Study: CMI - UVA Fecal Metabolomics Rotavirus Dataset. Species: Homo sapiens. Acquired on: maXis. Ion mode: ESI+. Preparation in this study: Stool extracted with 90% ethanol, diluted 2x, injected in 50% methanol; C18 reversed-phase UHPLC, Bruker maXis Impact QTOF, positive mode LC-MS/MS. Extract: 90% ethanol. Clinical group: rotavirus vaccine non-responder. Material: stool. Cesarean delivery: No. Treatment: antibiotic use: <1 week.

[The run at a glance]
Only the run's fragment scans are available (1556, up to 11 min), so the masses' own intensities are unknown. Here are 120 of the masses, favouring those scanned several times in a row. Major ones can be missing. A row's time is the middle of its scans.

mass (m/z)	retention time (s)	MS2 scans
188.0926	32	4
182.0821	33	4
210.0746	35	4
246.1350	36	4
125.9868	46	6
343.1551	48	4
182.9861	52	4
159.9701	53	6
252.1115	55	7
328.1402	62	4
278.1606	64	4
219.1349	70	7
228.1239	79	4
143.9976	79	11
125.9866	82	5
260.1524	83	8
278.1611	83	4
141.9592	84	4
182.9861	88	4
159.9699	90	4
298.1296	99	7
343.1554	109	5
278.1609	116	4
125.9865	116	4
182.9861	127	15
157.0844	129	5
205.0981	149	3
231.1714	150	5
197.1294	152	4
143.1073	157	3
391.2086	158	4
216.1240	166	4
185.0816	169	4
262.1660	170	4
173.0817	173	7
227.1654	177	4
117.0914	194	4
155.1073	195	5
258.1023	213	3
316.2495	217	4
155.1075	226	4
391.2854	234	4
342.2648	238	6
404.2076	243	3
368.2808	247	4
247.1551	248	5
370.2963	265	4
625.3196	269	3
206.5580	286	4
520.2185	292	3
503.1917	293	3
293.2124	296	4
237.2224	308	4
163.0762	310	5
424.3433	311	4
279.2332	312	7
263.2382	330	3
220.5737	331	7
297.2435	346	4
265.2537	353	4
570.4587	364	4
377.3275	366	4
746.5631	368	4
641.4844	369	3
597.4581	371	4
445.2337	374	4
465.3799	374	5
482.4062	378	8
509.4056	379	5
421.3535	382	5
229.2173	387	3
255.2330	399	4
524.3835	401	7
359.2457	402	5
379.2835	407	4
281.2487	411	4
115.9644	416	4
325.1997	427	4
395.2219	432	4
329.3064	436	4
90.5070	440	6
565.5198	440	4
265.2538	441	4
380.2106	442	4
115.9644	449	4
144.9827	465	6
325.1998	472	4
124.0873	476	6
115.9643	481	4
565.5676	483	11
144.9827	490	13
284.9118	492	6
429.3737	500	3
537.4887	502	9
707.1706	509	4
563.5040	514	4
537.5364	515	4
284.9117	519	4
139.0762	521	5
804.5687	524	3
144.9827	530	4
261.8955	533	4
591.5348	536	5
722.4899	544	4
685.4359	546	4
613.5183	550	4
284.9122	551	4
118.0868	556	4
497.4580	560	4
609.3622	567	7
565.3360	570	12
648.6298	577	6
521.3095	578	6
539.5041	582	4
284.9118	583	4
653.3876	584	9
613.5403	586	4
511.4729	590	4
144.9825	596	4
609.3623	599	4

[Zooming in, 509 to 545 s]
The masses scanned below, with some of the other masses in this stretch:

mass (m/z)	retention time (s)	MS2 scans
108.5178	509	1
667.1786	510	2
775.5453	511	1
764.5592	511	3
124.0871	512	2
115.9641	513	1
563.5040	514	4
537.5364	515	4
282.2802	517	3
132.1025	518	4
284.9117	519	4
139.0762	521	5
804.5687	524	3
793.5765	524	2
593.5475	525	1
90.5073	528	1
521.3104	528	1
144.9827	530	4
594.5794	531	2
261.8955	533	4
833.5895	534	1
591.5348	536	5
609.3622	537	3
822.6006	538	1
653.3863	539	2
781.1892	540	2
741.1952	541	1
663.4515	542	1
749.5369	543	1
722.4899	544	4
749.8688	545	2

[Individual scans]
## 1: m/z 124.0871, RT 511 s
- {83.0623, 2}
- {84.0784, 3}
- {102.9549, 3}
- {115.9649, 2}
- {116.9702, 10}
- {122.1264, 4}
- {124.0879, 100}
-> Reads as inorganic or metal-containing ion.

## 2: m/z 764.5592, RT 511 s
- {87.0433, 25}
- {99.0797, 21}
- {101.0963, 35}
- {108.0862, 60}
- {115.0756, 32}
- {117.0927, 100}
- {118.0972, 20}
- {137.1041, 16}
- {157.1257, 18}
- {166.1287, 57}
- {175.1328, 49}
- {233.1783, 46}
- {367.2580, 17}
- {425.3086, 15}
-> Fragments with one fitting formula: 115.0756 C6H11O2+, 101.0963 C6H13O+.

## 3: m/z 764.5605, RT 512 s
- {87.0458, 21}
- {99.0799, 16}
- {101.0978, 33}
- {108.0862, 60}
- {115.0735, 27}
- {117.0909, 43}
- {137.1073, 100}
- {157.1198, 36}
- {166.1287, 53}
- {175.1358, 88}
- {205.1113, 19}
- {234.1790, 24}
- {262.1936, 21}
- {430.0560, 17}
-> Fragments with one fitting formula: 137.1073 C8H13N2+, 117.0909 C6H13O2+.

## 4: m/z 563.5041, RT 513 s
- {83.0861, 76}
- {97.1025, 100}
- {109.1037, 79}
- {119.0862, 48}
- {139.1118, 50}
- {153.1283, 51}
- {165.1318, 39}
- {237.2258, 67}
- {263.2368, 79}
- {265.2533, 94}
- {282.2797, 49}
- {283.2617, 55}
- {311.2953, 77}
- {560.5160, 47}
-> Ion formula C36H67O4+; adduct and structure open. This scan alone may not settle the call.

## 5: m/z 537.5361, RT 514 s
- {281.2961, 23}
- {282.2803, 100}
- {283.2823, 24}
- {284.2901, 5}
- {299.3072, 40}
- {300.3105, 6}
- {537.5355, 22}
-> [M+H]+ of C34H68N2O2; a weak lead is N-[2-(hexadecanoylamino)ethyl]hexadecanamide, CCCCCCCCCCCCCCCC(=O)NCCNC(=O)CCCCCCCCCCCCCCC or something close to it. Class: Fatty Acyls.

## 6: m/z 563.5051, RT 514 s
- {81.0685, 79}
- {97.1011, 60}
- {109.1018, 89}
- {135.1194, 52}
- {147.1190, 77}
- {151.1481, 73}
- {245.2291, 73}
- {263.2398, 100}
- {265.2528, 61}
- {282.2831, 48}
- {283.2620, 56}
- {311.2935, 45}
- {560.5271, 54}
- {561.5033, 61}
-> Tentative composition C36H67O4+.

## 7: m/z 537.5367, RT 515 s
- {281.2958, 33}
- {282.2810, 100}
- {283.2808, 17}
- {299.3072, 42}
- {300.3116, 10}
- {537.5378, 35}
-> Ion formula C34H69N2O2+; adduct and structure open. This scan alone may not settle the call.

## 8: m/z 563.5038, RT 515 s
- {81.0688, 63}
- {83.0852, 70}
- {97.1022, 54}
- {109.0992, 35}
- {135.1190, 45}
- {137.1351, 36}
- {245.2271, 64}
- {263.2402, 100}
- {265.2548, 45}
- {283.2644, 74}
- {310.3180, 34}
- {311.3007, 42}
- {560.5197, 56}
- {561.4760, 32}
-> Ion formula C36H67O4+; adduct and structure open. This scan alone may not settle the call.

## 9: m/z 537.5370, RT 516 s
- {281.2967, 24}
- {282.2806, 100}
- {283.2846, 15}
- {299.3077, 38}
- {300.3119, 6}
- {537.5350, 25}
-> Ion formula C34H69N2O2+; adduct and structure open.

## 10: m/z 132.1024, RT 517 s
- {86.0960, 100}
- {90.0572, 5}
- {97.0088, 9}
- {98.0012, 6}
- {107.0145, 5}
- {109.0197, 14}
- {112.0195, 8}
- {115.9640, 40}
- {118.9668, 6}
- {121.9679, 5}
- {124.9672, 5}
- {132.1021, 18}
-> Mass differences fit CH2O2 to 86.0960. [M+H]+ of C6H13NO2; a weak lead is Leucine, CC(C)CC(N)C(=O)O or something close to it. Class: Carboxylic acids and derivatives.

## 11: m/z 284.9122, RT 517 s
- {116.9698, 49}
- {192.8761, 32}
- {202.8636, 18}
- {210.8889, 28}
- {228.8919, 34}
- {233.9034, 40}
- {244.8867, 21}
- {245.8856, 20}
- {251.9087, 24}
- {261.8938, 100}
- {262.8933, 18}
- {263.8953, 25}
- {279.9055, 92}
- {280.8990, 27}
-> Reads as inorganic or metal-containing ion.

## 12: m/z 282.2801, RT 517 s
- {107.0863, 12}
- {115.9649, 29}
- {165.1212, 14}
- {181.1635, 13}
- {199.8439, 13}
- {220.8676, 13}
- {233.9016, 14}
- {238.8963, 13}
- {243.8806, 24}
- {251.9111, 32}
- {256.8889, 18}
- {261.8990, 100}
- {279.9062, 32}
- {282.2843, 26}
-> Tentative composition C18H36NO+. Some main peaks are unassigned, so the spectrum may be mixed.

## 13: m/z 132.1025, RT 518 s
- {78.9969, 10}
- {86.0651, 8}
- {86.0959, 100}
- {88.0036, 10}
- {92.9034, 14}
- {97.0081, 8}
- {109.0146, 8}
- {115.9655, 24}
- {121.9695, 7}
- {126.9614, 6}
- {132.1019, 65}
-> Mass differences fit CH2O2 to 86.0959. [M+H]+ of C6H13NO2; a weak lead is Leucine, CC(C)CC(N)C(=O)O or something close to it.

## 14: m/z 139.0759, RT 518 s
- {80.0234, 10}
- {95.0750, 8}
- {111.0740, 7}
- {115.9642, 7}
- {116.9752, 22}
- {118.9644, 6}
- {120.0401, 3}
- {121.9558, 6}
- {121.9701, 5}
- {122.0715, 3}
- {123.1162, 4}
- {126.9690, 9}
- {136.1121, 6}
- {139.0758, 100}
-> Tentative composition C8H11O2+.

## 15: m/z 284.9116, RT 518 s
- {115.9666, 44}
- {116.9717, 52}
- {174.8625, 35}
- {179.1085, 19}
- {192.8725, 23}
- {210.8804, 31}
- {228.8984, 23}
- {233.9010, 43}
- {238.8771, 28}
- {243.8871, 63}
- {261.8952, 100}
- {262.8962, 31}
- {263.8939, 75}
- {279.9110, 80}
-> Reads as inorganic or metal-containing ion.

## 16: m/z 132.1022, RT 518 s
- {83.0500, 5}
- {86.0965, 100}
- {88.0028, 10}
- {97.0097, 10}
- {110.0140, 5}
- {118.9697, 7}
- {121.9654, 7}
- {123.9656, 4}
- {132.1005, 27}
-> Mass differences fit CH2O2 to 86.0965. [M+H]+ of C6H13NO2; a weak lead is Leucine, CC(C)CC(N)C(=O)O or something close to it.

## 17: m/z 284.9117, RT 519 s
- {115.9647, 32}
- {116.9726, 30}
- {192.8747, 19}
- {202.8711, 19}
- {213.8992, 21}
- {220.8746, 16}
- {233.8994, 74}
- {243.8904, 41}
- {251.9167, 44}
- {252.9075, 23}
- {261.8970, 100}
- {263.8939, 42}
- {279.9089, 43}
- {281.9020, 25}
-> Reads as inorganic or metal-containing ion.

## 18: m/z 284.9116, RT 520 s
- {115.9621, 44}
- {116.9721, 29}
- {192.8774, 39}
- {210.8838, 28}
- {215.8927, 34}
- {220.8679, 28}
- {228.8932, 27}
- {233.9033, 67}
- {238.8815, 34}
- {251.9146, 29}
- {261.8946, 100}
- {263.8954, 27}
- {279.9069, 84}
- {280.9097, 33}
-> Reads as inorganic or metal-containing ion.

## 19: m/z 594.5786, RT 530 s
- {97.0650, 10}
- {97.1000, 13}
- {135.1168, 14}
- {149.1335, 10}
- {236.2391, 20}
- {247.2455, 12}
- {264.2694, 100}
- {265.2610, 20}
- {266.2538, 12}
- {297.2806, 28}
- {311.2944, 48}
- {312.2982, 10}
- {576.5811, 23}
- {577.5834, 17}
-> Fragments with one fitting formula: 135.1168 C10H15+, 97.0650 C6H9O+.

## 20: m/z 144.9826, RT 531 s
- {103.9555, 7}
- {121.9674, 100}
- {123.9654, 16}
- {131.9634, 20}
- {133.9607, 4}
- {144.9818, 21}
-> Reads as inorganic or metal-containing ion.

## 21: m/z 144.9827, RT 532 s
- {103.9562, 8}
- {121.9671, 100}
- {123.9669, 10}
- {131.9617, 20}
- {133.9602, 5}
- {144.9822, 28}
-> Reads as inorganic or metal-containing ion.

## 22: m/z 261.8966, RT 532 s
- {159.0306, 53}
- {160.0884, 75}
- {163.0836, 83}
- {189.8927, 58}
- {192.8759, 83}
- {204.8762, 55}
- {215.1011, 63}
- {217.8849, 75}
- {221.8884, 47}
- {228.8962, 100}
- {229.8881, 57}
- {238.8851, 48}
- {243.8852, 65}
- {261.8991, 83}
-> Reads as inorganic or metal-containing ion.

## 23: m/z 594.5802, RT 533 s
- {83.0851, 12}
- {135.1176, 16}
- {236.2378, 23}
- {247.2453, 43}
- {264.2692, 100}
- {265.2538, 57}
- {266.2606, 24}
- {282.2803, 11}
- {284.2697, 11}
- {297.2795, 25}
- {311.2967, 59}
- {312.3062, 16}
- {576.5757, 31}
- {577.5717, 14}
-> Fragments with one fitting formula: 135.1176 C10H15+, 83.0851 C6H11+.

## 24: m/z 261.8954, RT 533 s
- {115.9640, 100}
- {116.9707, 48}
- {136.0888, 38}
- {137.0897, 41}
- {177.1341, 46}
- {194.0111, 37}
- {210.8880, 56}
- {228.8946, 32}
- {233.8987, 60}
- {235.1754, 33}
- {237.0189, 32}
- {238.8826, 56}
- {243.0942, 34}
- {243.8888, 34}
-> Reads as inorganic or metal-containing ion.

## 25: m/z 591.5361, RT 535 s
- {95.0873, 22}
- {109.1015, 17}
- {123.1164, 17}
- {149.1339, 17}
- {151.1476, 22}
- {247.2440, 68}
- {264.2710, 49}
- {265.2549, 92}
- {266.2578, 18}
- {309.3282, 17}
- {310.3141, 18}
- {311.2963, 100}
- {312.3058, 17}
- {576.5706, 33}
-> Tentative composition C38H71O4+. This scan alone may not settle the call.

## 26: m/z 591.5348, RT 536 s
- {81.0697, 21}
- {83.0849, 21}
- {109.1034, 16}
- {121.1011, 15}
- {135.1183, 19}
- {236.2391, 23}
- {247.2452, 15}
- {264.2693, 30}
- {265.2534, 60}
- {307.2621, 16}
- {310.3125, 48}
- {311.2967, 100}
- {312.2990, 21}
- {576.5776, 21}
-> Tentative composition C38H71O4+. This scan alone may not settle the call.

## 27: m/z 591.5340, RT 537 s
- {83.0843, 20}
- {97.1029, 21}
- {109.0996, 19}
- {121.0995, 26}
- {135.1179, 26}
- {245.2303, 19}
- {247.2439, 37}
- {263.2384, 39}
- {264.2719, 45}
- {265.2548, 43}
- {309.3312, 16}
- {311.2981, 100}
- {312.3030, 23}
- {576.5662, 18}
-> Tentative composition C38H71O4+. This scan alone may not settle the call. Some main peaks are unassigned, so the spectrum may be mixed.

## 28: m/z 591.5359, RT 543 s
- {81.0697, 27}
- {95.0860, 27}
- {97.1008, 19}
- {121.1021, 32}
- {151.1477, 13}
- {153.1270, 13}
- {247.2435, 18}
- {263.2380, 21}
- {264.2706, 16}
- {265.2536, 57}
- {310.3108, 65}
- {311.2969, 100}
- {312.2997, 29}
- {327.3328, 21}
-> Ion formula C38H71O4+; adduct and structure open.

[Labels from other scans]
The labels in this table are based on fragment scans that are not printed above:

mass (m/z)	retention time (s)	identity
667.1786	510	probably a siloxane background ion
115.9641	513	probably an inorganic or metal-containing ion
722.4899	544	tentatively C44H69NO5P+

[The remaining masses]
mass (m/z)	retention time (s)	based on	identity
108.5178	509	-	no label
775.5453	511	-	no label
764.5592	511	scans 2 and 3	no label
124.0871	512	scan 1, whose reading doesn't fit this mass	no label
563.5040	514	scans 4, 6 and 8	probably C36H67O4+
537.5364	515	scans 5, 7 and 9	tentatively N-[2-(hexadecanoylamino)ethyl]hexadecanamide or an isomer, C34H68N2O2 [M+H]+, usually a lab contaminant
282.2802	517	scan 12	tentatively C18H36NO+ (the spectrum may be mixed)
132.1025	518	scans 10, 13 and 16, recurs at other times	tentatively Leucine or an isomer, C6H13NO2 [M+H]+ (perhaps background, or a peak's tail)
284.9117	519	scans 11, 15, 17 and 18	probably an inorganic or metal-containing ion
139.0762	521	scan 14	tentatively C8H11O2+
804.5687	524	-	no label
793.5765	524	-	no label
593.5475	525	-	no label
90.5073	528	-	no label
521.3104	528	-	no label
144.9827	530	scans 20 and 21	probably an inorganic or metal-containing ion
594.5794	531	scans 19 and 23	no label
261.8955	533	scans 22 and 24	probably an inorganic or metal-containing ion
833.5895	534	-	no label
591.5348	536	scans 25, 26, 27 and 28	tentatively C38H71O4+
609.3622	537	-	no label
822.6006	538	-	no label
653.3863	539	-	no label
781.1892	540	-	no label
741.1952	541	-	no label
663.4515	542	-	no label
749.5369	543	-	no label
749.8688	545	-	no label